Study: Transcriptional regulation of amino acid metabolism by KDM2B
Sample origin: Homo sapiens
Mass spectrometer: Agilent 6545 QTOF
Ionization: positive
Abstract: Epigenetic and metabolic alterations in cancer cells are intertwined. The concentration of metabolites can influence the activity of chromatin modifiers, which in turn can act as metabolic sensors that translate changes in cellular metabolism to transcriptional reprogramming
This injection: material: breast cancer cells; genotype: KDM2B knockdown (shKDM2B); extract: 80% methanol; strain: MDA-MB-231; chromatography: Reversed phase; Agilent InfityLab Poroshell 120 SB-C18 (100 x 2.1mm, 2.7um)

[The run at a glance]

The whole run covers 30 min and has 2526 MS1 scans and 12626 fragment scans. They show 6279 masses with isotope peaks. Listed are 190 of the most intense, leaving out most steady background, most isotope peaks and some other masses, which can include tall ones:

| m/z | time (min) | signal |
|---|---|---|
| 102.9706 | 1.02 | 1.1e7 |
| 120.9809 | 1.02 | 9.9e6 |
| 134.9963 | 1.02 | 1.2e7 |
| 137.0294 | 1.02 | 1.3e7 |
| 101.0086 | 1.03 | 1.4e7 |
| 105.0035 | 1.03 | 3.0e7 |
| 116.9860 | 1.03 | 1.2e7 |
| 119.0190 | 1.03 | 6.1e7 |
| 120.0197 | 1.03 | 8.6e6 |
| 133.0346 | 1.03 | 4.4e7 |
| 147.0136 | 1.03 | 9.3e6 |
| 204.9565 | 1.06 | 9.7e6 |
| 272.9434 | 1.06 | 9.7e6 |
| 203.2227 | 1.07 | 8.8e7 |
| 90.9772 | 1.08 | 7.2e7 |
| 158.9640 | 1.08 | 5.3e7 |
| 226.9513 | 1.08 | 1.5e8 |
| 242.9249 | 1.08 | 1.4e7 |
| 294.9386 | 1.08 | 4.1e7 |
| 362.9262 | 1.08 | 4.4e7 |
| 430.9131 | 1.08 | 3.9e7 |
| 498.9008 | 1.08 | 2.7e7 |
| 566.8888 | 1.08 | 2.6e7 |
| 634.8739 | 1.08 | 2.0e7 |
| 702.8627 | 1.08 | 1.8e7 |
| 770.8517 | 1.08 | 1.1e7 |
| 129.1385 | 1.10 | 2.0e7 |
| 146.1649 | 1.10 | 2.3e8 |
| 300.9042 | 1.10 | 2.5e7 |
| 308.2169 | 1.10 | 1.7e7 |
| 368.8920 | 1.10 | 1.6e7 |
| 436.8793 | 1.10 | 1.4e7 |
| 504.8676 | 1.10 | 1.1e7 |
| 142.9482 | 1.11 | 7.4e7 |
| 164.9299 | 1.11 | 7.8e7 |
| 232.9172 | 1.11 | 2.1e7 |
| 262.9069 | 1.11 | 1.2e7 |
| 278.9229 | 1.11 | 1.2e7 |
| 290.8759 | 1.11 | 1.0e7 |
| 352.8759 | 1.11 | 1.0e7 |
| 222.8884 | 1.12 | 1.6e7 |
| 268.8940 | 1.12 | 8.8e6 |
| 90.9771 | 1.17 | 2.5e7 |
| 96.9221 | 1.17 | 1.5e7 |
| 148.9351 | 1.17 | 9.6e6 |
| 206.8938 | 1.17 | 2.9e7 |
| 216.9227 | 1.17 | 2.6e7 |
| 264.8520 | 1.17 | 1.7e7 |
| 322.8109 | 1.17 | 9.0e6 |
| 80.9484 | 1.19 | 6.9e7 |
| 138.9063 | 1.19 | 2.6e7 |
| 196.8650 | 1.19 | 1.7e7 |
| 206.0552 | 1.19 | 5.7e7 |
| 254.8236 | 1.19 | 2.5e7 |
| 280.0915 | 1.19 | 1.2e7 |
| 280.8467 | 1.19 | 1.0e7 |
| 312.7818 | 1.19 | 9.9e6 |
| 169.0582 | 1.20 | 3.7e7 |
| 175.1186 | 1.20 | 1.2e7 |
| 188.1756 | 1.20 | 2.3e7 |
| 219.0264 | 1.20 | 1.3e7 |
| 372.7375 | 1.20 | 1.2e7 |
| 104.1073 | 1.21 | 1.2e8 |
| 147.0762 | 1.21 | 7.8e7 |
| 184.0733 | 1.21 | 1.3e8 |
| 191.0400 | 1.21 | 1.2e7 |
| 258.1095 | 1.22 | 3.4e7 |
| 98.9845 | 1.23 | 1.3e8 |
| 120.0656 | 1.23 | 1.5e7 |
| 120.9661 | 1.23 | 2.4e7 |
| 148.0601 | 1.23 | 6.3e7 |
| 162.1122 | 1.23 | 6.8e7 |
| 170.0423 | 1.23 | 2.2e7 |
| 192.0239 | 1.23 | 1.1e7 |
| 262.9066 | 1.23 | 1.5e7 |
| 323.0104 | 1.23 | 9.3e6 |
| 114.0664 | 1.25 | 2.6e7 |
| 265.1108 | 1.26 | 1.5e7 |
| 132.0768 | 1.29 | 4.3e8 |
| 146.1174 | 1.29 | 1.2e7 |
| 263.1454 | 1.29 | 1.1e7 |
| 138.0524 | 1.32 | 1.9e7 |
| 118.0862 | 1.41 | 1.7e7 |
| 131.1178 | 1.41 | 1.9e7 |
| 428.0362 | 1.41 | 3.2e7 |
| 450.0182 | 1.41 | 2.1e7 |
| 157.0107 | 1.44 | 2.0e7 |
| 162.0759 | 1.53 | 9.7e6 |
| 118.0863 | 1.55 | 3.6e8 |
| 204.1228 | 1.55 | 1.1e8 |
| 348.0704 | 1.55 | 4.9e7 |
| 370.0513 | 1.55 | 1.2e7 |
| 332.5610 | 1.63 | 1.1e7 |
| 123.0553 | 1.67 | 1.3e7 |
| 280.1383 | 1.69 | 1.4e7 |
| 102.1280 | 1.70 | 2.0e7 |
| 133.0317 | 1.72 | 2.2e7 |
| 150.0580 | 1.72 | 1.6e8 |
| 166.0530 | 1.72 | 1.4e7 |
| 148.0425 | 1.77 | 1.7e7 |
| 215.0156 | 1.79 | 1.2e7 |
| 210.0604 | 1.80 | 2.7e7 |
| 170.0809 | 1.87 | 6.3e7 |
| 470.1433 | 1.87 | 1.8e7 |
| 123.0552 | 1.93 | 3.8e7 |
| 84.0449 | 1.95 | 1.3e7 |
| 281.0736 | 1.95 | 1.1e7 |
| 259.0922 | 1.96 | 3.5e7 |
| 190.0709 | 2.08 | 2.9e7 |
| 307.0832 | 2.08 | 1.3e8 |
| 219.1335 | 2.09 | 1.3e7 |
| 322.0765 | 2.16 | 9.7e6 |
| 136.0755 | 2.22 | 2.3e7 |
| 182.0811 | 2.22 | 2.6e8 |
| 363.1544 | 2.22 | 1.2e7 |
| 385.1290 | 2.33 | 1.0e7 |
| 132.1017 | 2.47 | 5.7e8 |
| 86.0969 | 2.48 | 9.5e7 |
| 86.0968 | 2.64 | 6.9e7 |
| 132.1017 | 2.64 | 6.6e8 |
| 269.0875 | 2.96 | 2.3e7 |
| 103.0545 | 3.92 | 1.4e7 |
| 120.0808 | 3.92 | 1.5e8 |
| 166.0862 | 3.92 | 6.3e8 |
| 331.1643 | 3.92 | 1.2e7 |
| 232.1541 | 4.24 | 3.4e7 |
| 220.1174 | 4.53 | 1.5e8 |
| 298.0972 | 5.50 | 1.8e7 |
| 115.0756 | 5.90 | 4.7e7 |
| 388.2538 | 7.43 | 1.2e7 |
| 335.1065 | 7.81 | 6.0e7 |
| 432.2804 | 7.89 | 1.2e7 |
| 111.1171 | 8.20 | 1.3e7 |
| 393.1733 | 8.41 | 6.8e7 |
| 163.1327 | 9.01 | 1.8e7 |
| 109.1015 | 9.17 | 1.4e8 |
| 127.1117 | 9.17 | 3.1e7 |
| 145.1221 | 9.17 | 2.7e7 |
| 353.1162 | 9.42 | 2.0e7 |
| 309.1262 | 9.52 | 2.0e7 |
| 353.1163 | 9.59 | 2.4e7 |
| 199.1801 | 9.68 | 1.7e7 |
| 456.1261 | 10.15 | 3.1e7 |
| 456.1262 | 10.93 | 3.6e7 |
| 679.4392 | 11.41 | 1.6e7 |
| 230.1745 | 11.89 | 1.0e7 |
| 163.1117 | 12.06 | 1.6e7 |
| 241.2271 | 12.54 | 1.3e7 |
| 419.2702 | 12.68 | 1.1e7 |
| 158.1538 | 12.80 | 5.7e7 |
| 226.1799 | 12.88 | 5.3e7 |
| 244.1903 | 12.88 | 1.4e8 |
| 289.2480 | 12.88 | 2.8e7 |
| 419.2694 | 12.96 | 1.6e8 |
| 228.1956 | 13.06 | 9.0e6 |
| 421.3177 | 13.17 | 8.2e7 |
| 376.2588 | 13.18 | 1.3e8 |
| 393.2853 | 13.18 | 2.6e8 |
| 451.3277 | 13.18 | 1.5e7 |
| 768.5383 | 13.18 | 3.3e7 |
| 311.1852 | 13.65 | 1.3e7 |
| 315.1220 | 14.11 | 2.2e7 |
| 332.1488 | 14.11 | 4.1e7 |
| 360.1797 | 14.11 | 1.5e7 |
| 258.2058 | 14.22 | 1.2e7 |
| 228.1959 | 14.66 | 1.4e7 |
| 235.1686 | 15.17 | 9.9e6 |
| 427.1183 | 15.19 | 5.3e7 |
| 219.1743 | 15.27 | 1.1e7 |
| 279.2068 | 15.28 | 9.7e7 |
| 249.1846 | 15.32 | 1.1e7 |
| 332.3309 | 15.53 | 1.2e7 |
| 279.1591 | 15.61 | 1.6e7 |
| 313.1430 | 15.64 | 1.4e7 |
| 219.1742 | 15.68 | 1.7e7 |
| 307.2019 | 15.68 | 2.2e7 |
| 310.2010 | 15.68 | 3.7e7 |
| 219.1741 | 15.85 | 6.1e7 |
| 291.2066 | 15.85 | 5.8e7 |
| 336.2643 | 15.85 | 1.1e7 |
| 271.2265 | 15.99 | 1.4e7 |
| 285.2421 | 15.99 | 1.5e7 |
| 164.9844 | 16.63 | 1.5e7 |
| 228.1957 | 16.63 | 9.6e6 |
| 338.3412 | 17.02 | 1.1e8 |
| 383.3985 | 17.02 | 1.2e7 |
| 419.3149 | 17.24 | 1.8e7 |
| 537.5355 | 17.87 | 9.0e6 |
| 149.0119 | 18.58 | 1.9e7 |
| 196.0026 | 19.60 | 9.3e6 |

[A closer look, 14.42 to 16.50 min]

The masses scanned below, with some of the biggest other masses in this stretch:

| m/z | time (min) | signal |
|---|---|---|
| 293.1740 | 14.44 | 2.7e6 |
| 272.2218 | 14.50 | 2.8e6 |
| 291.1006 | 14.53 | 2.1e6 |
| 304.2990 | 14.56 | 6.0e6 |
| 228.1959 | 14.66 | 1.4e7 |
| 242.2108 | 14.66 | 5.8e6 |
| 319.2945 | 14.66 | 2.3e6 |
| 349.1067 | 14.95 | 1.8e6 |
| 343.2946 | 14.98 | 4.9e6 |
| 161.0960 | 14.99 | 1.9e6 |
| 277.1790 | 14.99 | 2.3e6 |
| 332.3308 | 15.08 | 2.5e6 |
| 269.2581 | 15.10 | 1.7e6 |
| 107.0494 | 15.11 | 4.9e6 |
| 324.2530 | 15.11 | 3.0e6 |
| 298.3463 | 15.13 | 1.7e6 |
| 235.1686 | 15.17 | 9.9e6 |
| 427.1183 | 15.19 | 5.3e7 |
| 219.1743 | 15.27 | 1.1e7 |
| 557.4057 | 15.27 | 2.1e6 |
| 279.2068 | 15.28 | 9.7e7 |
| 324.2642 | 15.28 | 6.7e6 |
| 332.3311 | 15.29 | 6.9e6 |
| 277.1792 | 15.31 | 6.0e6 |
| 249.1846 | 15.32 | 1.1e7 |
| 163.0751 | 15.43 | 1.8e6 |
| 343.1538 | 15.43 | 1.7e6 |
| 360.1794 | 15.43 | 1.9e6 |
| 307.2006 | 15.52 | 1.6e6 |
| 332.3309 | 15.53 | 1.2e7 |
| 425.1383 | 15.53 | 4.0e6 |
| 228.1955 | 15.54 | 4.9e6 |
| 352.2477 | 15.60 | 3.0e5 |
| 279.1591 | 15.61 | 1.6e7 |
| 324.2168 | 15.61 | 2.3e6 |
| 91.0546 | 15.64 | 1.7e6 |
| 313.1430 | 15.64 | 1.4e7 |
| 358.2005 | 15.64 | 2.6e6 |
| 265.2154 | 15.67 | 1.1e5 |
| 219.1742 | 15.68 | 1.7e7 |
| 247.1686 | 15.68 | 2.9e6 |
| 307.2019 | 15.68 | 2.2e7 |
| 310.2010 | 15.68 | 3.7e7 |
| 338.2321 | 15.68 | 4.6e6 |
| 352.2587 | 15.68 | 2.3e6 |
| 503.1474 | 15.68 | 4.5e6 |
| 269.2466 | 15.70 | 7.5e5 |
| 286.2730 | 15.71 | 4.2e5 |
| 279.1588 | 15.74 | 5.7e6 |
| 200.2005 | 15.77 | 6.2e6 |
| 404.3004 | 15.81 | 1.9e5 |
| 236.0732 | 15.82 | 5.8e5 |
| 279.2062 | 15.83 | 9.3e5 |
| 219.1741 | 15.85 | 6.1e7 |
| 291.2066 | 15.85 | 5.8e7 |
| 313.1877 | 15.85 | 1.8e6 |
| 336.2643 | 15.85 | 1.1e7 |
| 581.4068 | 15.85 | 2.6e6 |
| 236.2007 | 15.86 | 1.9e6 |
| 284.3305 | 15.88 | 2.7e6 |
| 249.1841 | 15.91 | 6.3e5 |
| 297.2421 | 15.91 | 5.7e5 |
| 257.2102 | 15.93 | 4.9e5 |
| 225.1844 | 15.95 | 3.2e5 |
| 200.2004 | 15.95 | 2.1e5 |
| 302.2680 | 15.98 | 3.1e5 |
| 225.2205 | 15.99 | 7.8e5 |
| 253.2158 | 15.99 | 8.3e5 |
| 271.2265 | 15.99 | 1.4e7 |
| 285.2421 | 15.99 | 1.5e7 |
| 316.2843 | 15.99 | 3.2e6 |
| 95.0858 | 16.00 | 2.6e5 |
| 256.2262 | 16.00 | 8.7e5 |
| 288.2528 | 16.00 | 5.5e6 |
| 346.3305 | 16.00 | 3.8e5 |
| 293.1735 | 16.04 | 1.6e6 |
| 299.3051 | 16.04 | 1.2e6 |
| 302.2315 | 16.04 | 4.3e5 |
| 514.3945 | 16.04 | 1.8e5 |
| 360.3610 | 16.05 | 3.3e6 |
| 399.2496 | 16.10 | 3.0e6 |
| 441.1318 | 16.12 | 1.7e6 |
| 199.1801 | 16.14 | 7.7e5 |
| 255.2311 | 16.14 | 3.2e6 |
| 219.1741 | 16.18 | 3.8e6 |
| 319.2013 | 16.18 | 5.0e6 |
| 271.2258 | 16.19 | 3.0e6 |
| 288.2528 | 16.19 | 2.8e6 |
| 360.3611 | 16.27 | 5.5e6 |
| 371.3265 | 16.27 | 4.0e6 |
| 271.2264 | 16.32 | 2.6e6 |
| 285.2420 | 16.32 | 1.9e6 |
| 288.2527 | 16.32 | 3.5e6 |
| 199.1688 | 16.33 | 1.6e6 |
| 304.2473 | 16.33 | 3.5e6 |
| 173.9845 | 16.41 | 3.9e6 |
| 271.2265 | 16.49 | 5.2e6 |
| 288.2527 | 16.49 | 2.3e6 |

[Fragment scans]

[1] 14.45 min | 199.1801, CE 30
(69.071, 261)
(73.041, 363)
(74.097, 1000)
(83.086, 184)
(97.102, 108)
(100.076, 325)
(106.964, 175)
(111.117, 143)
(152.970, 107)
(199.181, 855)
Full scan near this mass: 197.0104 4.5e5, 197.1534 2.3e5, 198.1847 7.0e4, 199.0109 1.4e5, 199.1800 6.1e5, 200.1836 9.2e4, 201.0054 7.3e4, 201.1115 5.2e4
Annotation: C11H23N2O+; most likely C11H22N2O as [M+H]+. No structure assigned.
Ranked candidates for C11H22N2O [M+H]+: 3-cyclohexyl-1,1-diethylurea, CCN(CC)C(=O)NC1CCCCC1, p=0.10; not listed, p=0.90
Assigned peaks: 199.181 C11H23N2O+ (precursor); 111.117 C8H15+; 100.076 C5H10NO+; 97.102 C7H13+; 83.086 C6H11+; 74.097 C4H12N+; 73.041 C2H5N2O+; 69.071 C5H9+

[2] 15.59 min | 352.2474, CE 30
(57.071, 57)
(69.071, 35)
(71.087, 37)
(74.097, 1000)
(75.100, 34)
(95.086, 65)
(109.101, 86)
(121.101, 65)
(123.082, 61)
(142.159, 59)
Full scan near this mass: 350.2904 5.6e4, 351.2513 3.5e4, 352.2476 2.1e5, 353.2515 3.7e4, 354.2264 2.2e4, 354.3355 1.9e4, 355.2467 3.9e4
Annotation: Ion formula C20H34NO4+; adduct and structure open.
Assigned peaks: 142.159 C9H20N+; 123.082 C8H11O+; 121.101 C9H13+; 109.101 C8H13+; 95.086 C7H11+; 74.097 C4H12N+; 57.071 C4H9+

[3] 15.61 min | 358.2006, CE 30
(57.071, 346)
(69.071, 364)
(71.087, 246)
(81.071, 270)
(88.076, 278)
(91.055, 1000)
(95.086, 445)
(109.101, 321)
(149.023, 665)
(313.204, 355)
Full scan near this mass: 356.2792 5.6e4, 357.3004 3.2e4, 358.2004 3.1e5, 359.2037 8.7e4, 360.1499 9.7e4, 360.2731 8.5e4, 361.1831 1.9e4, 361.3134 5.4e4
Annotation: Ion formula C21H28NO4+; adduct and structure open.
Assigned peaks: 313.204 C20H27NO2+•; 149.023 C8H5O3+; 109.101 C8H13+; 95.086 C7H11+; 91.055 C7H7+; 81.071 C6H9+; 71.087 C5H11+; 69.071 C5H9+; 57.071 C4H9+

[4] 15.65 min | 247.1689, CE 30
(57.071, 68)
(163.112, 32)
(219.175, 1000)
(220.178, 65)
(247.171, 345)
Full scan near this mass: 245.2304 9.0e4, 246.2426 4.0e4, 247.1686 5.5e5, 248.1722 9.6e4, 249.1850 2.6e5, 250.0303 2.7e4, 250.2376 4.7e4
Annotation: Ion formula C16H23O2+; adduct and structure open.
Ranked candidates for C16H22O2 [M+H]+: CC(C)(C)c1cc(C=O)c(C(C)(C)C)cc1C=O (in silico), p=0.11; not listed, p=0.89
Assigned peaks: 247.171 C16H23O2+ (precursor); 219.175 C15H23O+; 57.071 C4H9+

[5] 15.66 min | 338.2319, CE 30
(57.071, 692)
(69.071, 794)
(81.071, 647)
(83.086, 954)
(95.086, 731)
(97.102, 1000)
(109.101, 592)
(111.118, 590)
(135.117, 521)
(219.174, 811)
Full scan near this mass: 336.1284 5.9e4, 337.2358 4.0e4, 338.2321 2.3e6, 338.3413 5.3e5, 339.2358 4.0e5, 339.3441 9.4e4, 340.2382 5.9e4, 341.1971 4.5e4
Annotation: Ion formula C19H32NO4+; adduct and structure open.
Assigned peaks: 135.117 C10H15+; 111.118 C8H15+; 109.101 C8H13+; 97.102 C7H13+; 95.086 C7H11+; 83.086 C6H11+; 81.071 C6H9+; 69.071 C5H9+; 57.071 C4H9+

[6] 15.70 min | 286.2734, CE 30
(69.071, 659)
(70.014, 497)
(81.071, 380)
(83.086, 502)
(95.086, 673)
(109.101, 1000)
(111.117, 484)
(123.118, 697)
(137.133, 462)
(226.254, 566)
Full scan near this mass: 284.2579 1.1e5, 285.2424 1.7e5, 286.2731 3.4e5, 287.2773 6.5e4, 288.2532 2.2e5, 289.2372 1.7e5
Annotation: Ion formula C17H36NO2+; adduct and structure open.
Assigned peaks: 226.254 C15H32N+; 137.133 C10H17+; 123.118 C9H15+; 111.117 C8H15+; 109.101 C8H13+; 95.086 C7H11+; 83.086 C6H11+; 81.071 C6H9+; 69.071 C5H9+

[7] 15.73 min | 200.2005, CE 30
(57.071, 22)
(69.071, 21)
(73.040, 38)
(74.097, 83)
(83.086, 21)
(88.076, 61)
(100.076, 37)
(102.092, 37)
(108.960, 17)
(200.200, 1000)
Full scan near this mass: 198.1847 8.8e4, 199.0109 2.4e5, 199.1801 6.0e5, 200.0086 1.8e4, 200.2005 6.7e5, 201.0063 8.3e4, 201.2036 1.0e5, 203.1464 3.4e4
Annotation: Ion formula C12H26NO+; adduct and structure open.
Assigned peaks: 200.200 C12H26NO+ (precursor); 102.092 C5H12NO+; 100.076 C5H10NO+; 88.076 C4H10NO+; 83.086 C6H11+; 74.097 C4H12N+; 69.071 C5H9+; 57.071 C4H9+

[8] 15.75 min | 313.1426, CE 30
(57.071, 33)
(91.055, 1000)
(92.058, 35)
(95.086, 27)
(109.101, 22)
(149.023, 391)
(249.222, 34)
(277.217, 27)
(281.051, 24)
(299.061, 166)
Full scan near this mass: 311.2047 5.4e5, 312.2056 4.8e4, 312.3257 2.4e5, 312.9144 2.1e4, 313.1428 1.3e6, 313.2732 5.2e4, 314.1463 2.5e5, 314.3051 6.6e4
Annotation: Benzyl butyl phthalate, CCCCOC(=O)c1ccccc1C(=O)OCc1ccccc1 or a close isomer (C19H20O4, [M+H]+). Likely class: Benzene and substituted derivatives.
Assigned peaks: 149.023 C8H5O3+; 91.055 C7H7+

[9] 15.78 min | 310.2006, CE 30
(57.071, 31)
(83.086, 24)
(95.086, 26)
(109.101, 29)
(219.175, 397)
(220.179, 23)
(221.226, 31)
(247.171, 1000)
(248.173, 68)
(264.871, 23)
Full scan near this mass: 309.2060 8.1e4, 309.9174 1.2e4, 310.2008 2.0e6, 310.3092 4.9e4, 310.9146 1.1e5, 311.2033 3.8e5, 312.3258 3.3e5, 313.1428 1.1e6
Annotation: C17H28NO4+; most likely C17H24O4 as [M+NH4]+. No structure assigned.
Assigned peaks: 247.171 C16H23O2+; 219.175 C15H23O+

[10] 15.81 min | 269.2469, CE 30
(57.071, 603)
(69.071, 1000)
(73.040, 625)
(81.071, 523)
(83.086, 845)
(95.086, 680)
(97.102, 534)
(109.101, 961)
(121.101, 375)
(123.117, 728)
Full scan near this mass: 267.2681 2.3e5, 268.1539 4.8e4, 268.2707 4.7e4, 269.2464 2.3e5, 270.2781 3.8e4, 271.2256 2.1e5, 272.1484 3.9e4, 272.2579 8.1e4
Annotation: Ion formula C17H33O2+; adduct and structure open.
Assigned peaks: 123.117 C9H15+; 121.101 C9H13+; 109.101 C8H13+; 97.102 C7H13+; 95.086 C7H11+; 83.086 C6H11+; 81.071 C6H9+; 69.071 C5H9+; 57.071 C4H9+

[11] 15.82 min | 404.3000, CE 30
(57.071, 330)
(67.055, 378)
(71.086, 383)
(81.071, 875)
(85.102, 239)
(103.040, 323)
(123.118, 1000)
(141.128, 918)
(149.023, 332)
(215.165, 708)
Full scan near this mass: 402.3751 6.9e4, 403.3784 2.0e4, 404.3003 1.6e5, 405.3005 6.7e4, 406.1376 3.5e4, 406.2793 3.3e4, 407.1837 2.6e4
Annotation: C21H42NO6+; most likely C21H38O6 as [M+NH4]+. No structure assigned.
Assigned peaks: 215.165 C12H23O3+; 149.023 C8H5O3+; 141.128 C9H17O+; 123.118 C9H15+; 103.040 C4H7O3+; 85.102 C6H13+; 81.071 C6H9+; 71.086 C5H11+; 67.055 C5H7+; 57.071 C4H9+

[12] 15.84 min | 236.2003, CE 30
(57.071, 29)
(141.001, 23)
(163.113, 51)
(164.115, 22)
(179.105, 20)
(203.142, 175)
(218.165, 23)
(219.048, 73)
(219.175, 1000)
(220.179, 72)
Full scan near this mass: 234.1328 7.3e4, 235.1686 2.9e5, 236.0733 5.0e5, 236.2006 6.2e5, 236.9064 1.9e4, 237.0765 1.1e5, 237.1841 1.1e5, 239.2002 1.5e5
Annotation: Ion formula C15H26NO+; adduct and structure open.
Ranked candidates: 2-(aminomethyl)-3,5-ditert-butyl-phenol, CC(C)(C)c1cc(O)c(CN)c(C(C)(C)C)c1 as [M+H]+, p=0.24; 3,5-Di-tert-butylbenzaldehyde, CC(C)(C)c1cc(C=O)cc(C(C)(C)C)c1 as [M+NH4]+, p=0.21; 4-(aminomethyl)-2,6-ditert-butylphenol, CC(C)(C)c1cc(CN)cc(C(C)(C)C)c1O as [M+H]+, p=0.10; not listed, p=0.45
Assigned peaks: 219.175 C15H23O+; 163.113 C11H15O+

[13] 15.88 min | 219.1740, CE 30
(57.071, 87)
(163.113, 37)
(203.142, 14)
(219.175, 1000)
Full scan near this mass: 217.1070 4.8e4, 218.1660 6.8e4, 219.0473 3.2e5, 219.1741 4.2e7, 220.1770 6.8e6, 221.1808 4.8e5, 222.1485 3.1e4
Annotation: C15H23O+; most likely C15H22O as [M+H]+. No structure assigned.
Ranked candidates for C15H22O [M+H]+: 3,5-Di-tert-butylbenzaldehyde, CC(C)(C)c1cc(C=O)cc(C(C)(C)C)c1, p=0.13; not listed, p=0.87
Assigned peaks: 219.175 C15H23O+ (precursor); 163.113 C11H15O+; 57.071 C4H9+

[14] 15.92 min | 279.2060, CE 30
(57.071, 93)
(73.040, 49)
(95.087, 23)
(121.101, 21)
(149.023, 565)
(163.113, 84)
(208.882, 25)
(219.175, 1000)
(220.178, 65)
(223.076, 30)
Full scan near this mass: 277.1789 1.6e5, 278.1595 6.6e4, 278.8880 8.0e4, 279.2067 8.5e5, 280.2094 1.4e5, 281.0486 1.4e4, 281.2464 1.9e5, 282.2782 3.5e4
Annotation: C16H27N2O2+; most likely C16H26N2O2 as [M+H]+. No structure assigned. Likely class: Benzene and substituted derivatives.
Ranked candidates for C16H26N2O2 [M+H]+: (3,5-ditert-butyl-4-hydroxyphenyl)methylurea, CC(C)(C)c1cc(CNC(N)=O)cc(C(C)(C)C)c1O, p=0.26; CN(Cc1cc(C(C)(C)C)c(O)c(C(C)(C)C)c1)N=O (in silico), p=0.12; not listed, p=0.62
Assigned peaks: 219.175 C15H23O+; 163.113 C11H15O+; 73.040 C2H5N2O+; 57.071 C4H9+

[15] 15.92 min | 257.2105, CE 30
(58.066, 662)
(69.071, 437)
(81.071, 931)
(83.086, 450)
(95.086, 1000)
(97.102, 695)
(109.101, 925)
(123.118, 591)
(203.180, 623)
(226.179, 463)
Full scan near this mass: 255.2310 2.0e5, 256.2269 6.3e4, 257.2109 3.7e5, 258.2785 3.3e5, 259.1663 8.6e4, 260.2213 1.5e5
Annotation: C15H29O3+; most likely C15H28O3 as [M+H]+. No structure assigned.
Assigned peaks: 203.180 C15H23+; 123.118 C9H15+; 109.101 C8H13+; 97.102 C7H13+; 95.086 C7H11+; 83.086 C6H11+; 81.071 C6H9+; 69.071 C5H9+

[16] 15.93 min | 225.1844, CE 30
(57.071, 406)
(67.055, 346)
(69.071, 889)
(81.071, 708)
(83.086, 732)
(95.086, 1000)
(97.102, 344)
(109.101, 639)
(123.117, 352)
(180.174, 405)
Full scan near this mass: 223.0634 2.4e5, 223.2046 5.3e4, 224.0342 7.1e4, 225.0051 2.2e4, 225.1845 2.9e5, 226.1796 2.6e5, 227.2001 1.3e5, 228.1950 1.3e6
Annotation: Ion formula C14H25O2+; adduct and structure open.
Assigned peaks: 123.117 C9H15+; 109.101 C8H13+; 97.102 C7H13+; 95.086 C7H11+; 83.086 C6H11+; 81.071 C6H9+; 69.071 C5H9+; 67.055 C5H7+; 57.071 C4H9+

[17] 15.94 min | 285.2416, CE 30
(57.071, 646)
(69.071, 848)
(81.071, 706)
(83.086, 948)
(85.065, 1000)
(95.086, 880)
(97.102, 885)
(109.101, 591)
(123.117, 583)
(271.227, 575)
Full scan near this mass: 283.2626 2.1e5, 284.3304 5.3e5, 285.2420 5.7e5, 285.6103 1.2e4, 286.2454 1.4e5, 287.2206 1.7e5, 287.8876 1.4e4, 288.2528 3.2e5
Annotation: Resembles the [M+H]+ spectrum of Methyl 12-hydroxyoctadecanoate (CCCCCCC(O)CCCCCCCCCCC(=O)OC, m/z 315.2894); the precursor differs by -C2H6. Ion C17H33O3+, neutral C17H32O3. Treat the relationship as a lead only.
Assigned peaks: 123.117 C9H15+; 109.101 C8H13+; 97.102 C7H13+; 95.086 C7H11+; 85.065 C5H9O+; 83.086 C6H11+; 81.071 C6H9+; 69.071 C5H9+; 57.071 C4H9+

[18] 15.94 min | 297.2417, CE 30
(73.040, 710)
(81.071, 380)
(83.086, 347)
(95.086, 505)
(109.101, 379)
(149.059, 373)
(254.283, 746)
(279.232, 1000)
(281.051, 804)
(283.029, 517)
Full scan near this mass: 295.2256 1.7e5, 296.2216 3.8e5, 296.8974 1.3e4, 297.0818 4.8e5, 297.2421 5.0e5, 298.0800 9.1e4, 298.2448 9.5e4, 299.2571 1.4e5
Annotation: Ion formula C18H33O3+; adduct and structure open.
Assigned peaks: 279.232 C18H31O2+; 109.101 C8H13+; 95.086 C7H11+; 83.086 C6H11+; 81.071 C6H9+

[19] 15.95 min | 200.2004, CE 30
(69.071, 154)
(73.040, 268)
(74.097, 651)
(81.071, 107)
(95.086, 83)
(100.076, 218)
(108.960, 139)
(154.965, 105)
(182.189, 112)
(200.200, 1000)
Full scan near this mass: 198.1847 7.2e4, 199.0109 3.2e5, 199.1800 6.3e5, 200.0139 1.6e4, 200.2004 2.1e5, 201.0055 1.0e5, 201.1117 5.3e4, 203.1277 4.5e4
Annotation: Ion formula C12H26NO+; adduct and structure open.
Assigned peaks: 200.200 C12H26NO+ (precursor); 100.076 C5H10NO+; 95.086 C7H11+; 81.071 C6H9+; 74.097 C4H12N+; 69.071 C5H9+

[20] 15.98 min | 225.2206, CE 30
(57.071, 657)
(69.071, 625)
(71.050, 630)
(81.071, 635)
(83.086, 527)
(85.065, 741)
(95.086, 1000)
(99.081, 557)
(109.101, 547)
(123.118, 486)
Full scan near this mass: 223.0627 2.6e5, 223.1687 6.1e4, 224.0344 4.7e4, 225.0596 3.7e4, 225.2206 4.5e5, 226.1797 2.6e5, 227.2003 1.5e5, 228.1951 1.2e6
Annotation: Ion formula C15H29O+; adduct and structure open.
Assigned peaks: 123.118 C9H15+; 109.101 C8H13+; 99.081 C6H11O+; 95.086 C7H11+; 85.065 C5H9O+; 83.086 C6H11+; 81.071 C6H9+; 71.050 C4H7O+; 69.071 C5H9+; 57.071 C4H9+

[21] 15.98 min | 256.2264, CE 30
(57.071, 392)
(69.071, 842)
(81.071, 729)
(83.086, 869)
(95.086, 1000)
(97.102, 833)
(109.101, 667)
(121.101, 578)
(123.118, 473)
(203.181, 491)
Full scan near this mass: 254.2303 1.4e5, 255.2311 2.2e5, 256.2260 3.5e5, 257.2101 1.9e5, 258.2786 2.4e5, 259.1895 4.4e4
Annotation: Ion formula C15H30NO2+; adduct and structure open.
Assigned peaks: 203.181 C15H23+; 123.118 C9H15+; 121.101 C9H13+; 109.101 C8H13+; 97.102 C7H13+; 95.086 C7H11+; 83.086 C6H11+; 81.071 C6H9+; 69.071 C5H9+; 57.071 C4H9+

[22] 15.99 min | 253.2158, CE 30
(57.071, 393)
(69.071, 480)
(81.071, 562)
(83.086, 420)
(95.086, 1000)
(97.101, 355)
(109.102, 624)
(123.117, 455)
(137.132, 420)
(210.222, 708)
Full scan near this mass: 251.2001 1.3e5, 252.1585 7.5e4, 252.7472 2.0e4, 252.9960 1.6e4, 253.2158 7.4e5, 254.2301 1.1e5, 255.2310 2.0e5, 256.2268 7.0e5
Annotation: Ion formula C16H29O2+; adduct and structure open.
Assigned peaks: 137.132 C10H17+; 123.117 C9H15+; 109.102 C8H13+; 97.101 C7H13+; 95.086 C7H11+; 83.086 C6H11+; 81.071 C6H9+; 69.071 C5H9+; 57.071 C4H9+

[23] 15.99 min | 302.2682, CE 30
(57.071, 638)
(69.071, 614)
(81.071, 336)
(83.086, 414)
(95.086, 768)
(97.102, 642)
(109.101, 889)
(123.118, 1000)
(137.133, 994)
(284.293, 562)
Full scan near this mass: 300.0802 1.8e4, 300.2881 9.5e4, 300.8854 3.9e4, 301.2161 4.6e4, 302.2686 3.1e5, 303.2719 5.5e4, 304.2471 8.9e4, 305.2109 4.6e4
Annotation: Ion formula C17H36NO3+; adduct and structure open.
Assigned peaks: 137.133 C10H17+; 123.118 C9H15+; 109.101 C8H13+; 97.102 C7H13+; 95.086 C7H11+; 83.086 C6H11+; 81.071 C6H9+; 69.071 C5H9+; 57.071 C4H9+

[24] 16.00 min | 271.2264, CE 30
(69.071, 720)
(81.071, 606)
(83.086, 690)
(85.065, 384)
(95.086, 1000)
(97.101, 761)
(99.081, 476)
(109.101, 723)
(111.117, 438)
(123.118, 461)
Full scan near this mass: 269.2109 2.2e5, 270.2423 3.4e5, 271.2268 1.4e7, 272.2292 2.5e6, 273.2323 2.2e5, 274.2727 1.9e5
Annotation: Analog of FA 18:2;O; mass difference -26.0157, -C2H2. Formula C16H30O3, [M+H]+. Probably C2H2 fewer; the site is not known. Treat the relationship as a lead only.
Assigned peaks: 123.118 C9H15+; 111.117 C8H15+; 109.101 C8H13+; 99.081 C6H11O+; 97.101 C7H13+; 95.086 C7H11+; 85.065 C5H9O+; 83.086 C6H11+; 81.071 C6H9+; 69.071 C5H9+

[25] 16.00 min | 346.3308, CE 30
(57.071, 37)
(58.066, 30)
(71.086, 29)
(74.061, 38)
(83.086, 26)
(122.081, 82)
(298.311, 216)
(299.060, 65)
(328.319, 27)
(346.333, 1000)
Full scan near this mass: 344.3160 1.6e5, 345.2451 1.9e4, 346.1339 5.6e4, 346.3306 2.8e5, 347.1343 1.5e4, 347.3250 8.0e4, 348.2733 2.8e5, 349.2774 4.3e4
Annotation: Ion formula C20H44NO3+; adduct and structure open.
Ranked candidates for C20H44NO3 [M]+: CCCCCCCCCCCCCCCC[N+](O)(CCO)CCO (in silico), p=0.10; not listed, p=0.90
Assigned peaks: 346.333 C20H44NO3+ (precursor); 298.311 C19H40NO+; 122.081 C4H12NO3+; 83.086 C6H11+; 74.061 C3H8NO+; 71.086 C5H11+; 58.066 C3H8N+; 57.071 C4H9+

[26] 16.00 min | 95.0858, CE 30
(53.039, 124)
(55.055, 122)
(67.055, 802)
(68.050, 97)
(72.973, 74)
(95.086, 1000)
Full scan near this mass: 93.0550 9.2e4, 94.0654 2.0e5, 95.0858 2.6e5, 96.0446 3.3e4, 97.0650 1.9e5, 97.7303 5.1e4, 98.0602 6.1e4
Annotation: Ion formula C7H11+; adduct and structure open.
Assigned peaks: 95.086 C7H11+ (precursor); 67.055 C5H7+; 55.055 C4H7+; 53.039 C4H5+

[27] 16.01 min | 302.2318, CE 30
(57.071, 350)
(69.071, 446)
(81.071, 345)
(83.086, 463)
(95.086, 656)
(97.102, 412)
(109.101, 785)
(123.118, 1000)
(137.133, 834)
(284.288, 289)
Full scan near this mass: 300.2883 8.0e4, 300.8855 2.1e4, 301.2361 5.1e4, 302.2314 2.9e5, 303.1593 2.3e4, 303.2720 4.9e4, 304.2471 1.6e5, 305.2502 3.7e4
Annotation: C16H32NO4+; most likely C16H28O4 as [M+NH4]+. No structure assigned.
Assigned peaks: 137.133 C10H17+; 123.118 C9H15+; 109.101 C8H13+; 97.102 C7H13+; 95.086 C7H11+; 83.086 C6H11+; 81.071 C6H9+; 69.071 C5H9+; 57.071 C4H9+

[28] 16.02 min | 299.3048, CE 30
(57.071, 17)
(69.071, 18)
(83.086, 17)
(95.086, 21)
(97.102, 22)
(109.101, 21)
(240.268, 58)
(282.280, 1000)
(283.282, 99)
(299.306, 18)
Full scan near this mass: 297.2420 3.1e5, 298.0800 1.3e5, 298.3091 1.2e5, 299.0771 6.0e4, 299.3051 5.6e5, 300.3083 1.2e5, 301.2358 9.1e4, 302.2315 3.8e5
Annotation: Ion formula C18H39N2O+; adduct and structure open.
Assigned peaks: 299.306 C18H39N2O+ (precursor); 282.280 C18H36NO+

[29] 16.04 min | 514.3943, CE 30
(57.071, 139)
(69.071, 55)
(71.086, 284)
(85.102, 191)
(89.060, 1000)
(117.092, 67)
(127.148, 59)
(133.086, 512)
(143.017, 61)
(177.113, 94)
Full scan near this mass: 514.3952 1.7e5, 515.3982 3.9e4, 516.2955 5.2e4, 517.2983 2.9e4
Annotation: C25H56NO9+; most likely C25H52O9 as [M+NH4]+. No structure assigned. Likely class: Organooxygen compounds.
Ranked candidates for C25H52O9 [M+NH4]+: CCCCCCCCCOCCOCCOCCOCCOCCOCCOCCOCCO, p=0.46; CC(C)CCCCCCOCCOCCOCCOCCOCCOCCOCCOCCO (in silico), p=0.03; not listed, p=0.51
Assigned peaks: 177.113 C8H17O4+; 133.086 C6H13O3+; 127.148 C9H19+; 117.092 C6H13O2+; 89.060 C4H9O2+; 85.102 C6H13+; 71.086 C5H11+; 69.071 C5H9+; 57.071 C4H9+

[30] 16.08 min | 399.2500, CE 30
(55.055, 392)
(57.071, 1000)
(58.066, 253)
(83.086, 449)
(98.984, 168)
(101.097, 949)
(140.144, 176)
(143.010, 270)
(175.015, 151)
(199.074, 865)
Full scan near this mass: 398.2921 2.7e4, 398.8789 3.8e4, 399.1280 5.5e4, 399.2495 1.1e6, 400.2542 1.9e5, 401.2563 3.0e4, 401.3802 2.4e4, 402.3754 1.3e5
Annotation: Neutral formula C18H39O7P ([M+H]+); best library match Tri(butoxyethyl)phosphate, SMILES CCCCOCCOP(=O)(OCCOCCCC)OCCOCCCC. Class: Organic acids and derivatives / Organic phosphoric acids and derivatives.
Assigned peaks: 199.074 C6H16O5P+; 143.010 C2H8O5P+; 101.097 C6H13O+; 98.984 H4O4P+; 83.086 C6H11+; 57.071 C4H9+; 55.055 C4H7+

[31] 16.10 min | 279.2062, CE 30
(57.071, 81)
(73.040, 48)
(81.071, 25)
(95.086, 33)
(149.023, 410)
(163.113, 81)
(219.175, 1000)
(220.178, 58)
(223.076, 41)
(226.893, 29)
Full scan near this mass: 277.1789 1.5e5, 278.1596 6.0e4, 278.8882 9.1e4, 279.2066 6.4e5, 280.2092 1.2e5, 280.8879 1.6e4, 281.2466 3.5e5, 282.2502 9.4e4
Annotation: C16H27N2O2+; most likely C16H26N2O2 as [M+H]+. No structure assigned. Likely class: Benzene and substituted derivatives.
Ranked candidates for C16H26N2O2 [M+H]+: (3,5-ditert-butyl-4-hydroxyphenyl)methylurea, CC(C)(C)c1cc(CNC(N)=O)cc(C(C)(C)C)c1O, p=0.26; CN(Cc1cc(C(C)(C)C)c(O)c(C(C)(C)C)c1)N=O (in silico), p=0.12; not listed, p=0.62
Assigned peaks: 219.175 C15H23O+; 163.113 C11H15O+; 73.040 C2H5N2O+; 57.071 C4H9+

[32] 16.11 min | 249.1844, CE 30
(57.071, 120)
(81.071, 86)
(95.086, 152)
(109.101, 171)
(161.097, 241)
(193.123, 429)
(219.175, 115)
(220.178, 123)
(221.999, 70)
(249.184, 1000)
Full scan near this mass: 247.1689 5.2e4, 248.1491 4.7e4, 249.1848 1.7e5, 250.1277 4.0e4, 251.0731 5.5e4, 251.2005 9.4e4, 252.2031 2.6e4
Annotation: Ion formula C16H25O2+; adduct and structure open.
Assigned peaks: 249.184 C16H25O2+ (precursor); 219.175 C15H23O+; 193.123 C12H17O2+; 161.097 C11H13O+; 109.101 C8H13+; 95.086 C7H11+; 81.071 C6H9+; 57.071 C4H9+

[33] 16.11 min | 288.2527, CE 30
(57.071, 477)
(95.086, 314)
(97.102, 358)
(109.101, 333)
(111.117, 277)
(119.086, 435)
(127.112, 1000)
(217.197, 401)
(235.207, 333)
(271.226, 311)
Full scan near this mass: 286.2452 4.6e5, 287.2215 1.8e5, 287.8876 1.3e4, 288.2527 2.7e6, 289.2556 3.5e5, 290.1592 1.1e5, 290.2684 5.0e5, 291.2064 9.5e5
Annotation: Elutes with scan 24, and together they fit one molecule, C16H30O3, as [M+H]+ there and [M+NH4]+ here. So this ion is probably C16H34NO3+.
Assigned peaks: 235.207 C16H27O+; 217.197 C16H25+; 127.112 C8H15O+; 119.086 C9H11+; 111.117 C8H15+; 109.101 C8H13+; 97.102 C7H13+; 95.086 C7H11+; 57.071 C4H9+

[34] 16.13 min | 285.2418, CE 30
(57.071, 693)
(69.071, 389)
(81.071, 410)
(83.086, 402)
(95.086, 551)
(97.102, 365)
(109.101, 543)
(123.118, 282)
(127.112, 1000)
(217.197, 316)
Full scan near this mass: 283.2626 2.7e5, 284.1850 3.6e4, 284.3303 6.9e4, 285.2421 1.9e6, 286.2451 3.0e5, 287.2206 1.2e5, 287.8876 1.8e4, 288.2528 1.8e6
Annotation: Ion formula C17H33O3+; adduct and structure open.
Assigned peaks: 217.197 C16H25+; 127.112 C8H15O+; 123.118 C9H15+; 109.101 C8H13+; 97.102 C7H13+; 95.086 C7H11+; 83.086 C6H11+; 81.071 C6H9+; 69.071 C5H9+; 57.071 C4H9+

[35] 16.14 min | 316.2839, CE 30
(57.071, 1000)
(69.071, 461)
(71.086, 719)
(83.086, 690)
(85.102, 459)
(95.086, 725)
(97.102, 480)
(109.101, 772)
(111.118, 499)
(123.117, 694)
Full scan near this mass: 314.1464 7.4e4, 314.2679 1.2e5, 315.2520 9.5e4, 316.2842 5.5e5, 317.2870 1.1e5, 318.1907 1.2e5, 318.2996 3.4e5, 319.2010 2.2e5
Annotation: Ion formula C18H38NO3+; adduct and structure open.
Assigned peaks: 123.117 C9H15+; 111.118 C8H15+; 109.101 C8H13+; 97.102 C7H13+; 95.086 C7H11+; 85.102 C6H13+; 83.086 C6H11+; 71.086 C5H11+; 69.071 C5H9+; 57.071 C4H9+

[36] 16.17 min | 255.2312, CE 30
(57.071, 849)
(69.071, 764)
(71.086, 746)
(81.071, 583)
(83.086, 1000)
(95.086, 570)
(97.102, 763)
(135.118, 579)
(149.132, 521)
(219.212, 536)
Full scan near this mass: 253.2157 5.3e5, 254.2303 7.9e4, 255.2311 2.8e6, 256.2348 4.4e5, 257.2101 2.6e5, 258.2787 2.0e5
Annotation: Ion formula C16H31O2+; adduct and structure open. Likely class: Fatty Acyls.
Assigned peaks: 219.212 C16H27+; 135.118 C10H15+; 97.102 C7H13+; 95.086 C7H11+; 83.086 C6H11+; 81.071 C6H9+; 71.086 C5H11+; 69.071 C5H9+; 57.071 C4H9+

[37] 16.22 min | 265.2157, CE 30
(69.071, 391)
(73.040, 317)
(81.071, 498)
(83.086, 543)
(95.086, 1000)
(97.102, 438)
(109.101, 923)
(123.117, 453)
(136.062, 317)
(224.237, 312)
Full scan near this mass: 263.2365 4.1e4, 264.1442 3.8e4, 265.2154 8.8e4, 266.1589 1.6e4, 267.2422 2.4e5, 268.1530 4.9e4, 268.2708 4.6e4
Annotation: Ion formula C17H29O2+; adduct and structure open.
Ranked candidates for C17H28O2 [M+H]+: 3,7,11-Trimethyl-2,6,10-dodecatrienyl acetate, CC(=O)OCC=C(C)CCC=C(C)CCC=C(C)C, p=0.17; not listed, p=0.83
Assigned peaks: 123.117 C9H15+; 109.101 C8H13+; 97.102 C7H13+; 95.086 C7H11+; 83.086 C6H11+; 81.071 C6H9+; 69.071 C5H9+

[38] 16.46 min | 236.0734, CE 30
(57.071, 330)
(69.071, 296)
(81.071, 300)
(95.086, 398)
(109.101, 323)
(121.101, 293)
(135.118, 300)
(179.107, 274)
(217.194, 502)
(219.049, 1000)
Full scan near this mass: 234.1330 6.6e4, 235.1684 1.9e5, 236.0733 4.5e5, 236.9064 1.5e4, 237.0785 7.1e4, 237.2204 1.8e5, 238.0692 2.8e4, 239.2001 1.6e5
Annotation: Best ion formula, uncertain: C12H14NO2S+.
Ranked candidates for C12H10O2S [M+NH4]+: Diphenylsulfone, O=S(=O)(c1ccccc1)c1ccccc1, p=0.21; not listed, p=0.79
Assigned peaks: 219.049 C12H11O2S+; 121.101 C9H13+; 95.086 C7H11+; 81.071 C6H9+; 69.071 C5H9+; 57.071 C4H9+

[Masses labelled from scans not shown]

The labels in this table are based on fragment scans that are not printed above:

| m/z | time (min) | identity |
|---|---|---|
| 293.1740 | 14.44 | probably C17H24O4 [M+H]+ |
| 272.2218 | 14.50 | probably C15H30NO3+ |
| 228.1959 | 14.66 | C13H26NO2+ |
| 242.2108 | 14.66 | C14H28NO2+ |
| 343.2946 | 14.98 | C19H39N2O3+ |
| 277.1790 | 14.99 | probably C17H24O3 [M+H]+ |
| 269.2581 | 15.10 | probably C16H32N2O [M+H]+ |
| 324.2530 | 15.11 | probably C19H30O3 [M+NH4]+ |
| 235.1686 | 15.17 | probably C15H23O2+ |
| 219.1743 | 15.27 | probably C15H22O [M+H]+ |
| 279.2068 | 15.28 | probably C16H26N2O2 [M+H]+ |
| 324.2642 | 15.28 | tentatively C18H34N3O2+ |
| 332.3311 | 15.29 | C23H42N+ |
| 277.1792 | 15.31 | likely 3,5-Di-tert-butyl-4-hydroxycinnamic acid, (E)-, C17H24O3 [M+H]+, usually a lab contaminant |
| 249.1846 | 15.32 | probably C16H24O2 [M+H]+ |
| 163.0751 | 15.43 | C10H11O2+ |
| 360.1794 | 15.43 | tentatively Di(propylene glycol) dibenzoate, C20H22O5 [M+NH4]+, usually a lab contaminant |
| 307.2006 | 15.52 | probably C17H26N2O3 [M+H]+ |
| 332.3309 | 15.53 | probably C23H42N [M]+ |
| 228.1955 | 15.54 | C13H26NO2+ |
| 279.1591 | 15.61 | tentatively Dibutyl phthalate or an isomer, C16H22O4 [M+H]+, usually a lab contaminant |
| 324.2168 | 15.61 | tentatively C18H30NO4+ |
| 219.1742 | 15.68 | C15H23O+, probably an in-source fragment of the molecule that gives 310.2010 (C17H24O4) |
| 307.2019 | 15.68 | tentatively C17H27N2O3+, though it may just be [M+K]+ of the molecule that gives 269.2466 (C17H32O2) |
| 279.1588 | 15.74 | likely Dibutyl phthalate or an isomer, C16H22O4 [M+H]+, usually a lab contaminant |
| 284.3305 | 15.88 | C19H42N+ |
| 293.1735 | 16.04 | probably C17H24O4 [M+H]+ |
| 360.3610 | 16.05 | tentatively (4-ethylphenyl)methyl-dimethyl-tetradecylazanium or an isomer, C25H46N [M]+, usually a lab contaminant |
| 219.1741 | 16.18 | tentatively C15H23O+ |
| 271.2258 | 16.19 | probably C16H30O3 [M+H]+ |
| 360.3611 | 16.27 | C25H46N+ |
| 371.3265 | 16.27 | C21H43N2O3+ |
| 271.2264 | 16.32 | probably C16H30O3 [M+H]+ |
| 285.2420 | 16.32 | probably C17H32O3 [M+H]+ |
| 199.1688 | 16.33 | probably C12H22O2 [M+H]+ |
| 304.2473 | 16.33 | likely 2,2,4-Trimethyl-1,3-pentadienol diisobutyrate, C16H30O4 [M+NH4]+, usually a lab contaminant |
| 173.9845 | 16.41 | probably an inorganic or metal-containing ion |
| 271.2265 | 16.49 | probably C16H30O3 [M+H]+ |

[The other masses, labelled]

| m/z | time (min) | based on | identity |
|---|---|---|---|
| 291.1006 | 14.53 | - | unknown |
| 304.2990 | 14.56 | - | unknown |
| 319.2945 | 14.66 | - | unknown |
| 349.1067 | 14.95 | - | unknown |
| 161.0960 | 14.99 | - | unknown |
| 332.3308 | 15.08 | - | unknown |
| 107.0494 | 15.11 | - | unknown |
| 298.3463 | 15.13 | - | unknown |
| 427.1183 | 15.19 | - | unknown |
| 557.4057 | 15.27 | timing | probably [2M+H]+ of the molecule that gives 279.2068 (C16H26N2O2) |
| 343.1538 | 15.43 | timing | probably [M+H]+ of the molecule that gives 360.1794 (tentatively Di(propylene glycol) dibenzoate), usually a lab contaminant |
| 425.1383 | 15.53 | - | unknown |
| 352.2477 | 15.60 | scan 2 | C20H34NO4+ |
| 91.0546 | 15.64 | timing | probably an in-source fragment of the molecule that gives 313.1430 (Benzyl butyl phthalate or an isomer), usually a lab contaminant |
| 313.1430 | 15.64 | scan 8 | Benzyl butyl phthalate or an isomer, C19H20O4 [M+H]+, usually a lab contaminant |
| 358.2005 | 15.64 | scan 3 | C21H28NO4+ |
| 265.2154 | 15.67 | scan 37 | C17H29O2+ |
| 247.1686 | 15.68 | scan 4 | C16H23O2+ |
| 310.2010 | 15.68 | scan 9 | probably C17H24O4 [M+NH4]+ |
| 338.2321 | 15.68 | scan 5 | C19H32NO4+ |
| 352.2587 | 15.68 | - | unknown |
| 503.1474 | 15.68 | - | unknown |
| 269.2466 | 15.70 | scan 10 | C17H33O2+, which with 286.2730 fits [M+H]+ of C17H32O2 |
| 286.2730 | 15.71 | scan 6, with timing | probably [M+NH4]+ of the molecule that gives 269.2466 (C17H32O2) |
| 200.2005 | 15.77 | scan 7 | C12H26NO+ |
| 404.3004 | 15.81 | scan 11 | probably C21H38O6 [M+NH4]+ |
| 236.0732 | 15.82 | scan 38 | tentatively C12H14NO2S+ |
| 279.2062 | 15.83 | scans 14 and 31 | probably C16H26N2O2 [M+H]+ |
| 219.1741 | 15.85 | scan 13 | probably C15H22O [M+H]+ |
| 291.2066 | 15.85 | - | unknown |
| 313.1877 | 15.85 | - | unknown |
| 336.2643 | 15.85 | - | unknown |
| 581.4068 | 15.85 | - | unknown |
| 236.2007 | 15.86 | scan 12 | C15H26NO+ |
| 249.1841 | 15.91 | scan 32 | C16H25O2+ |
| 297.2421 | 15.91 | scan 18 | C18H33O3+ |
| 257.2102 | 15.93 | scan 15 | probably C15H28O3 [M+H]+ |
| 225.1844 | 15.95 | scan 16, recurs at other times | C14H25O2+ (perhaps background, or a peak's tail) |
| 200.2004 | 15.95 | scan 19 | C12H26NO+ |
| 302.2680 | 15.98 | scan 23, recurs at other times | C17H36NO3+ (perhaps background, or a peak's tail) |
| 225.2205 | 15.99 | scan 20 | C15H29O+ |
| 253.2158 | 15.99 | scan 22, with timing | probably [M+H-H2O]+ of the molecule that gives 271.2265 (C16H30O3) |
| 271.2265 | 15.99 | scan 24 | probably C16H30O3 [M+H]+ |
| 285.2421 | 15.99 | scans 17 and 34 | probably C17H32O3 [M+H]+ |
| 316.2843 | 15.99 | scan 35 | C18H38NO3+ |
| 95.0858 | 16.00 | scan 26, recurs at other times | C7H11+ (perhaps background, or a peak's tail) |
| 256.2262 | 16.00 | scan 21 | C15H30NO2+ |
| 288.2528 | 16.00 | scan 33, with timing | probably [M+NH4]+ of the molecule that gives 271.2265 (C16H30O3) |
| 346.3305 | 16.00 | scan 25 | C20H44NO3+ |
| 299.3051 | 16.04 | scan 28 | C18H39N2O+ |
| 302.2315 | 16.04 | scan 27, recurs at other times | probably C16H28O4 [M+NH4]+ (perhaps background, or a peak's tail) |
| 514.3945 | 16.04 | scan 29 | probably C25H52O9 [M+NH4]+ |
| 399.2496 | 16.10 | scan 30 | putatively Tri(butoxyethyl)phosphate, C18H39O7P [M+H]+, usually a lab contaminant |
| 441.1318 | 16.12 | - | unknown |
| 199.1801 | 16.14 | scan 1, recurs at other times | probably C11H22N2O [M+H]+ (perhaps background, or a peak's tail) |
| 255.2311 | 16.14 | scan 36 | C16H31O2+ |
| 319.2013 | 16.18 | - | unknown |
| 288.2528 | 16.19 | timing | probably [M+NH4]+ of the molecule that gives 271.2258 (C16H30O3) |
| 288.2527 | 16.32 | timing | probably [M+NH4]+ of the molecule that gives 271.2264 (C16H30O3) |
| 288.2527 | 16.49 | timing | probably [M+NH4]+ of the molecule that gives 271.2265 (C16H30O3) |

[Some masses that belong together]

- At 15.28 min, 2 masses probably come from one molecule, C16H26N2O2: 279.2068 [M+H]+ and 557.4057 [2M+H]+.
- At 15.43 min, 2 masses probably come from one molecule, tentatively Di(propylene glycol) dibenzoate (C20H22O5), usually a lab contaminant: 360.1794 [M+NH4]+ and 343.1538 [M+H]+.
- At 15.64 min, 2 masses probably come from one molecule, Benzyl butyl phthalate or an isomer (C19H20O4), usually a lab contaminant: 313.1430 [M+H]+ and 91.0546 fragment.
- At 15.68 min, 2 masses probably come from one molecule, C17H24O4: 310.2010 [M+NH4]+ and 219.1742 fragment.
- At 15.70 min, 2 masses probably come from one molecule, C17H32O2: 269.2466 [M+H]+ and 286.2730 [M+NH4]+.
- At 15.99 min, 3 masses probably come from one molecule, C16H30O3: 271.2265 [M+H]+, 288.2528 [M+NH4]+ and 253.2158 [M+H-H2O]+.
- At 16.19 min, 2 masses probably come from one molecule, C16H30O3: 271.2258 [M+H]+ and 288.2528 [M+NH4]+.
- At 16.32 min, 2 masses probably come from one molecule, C16H30O3: 271.2264 [M+H]+ and 288.2527 [M+NH4]+.
- At 16.49 min, 2 masses probably come from one molecule, C16H30O3: 271.2265 [M+H]+ and 288.2527 [M+NH4]+.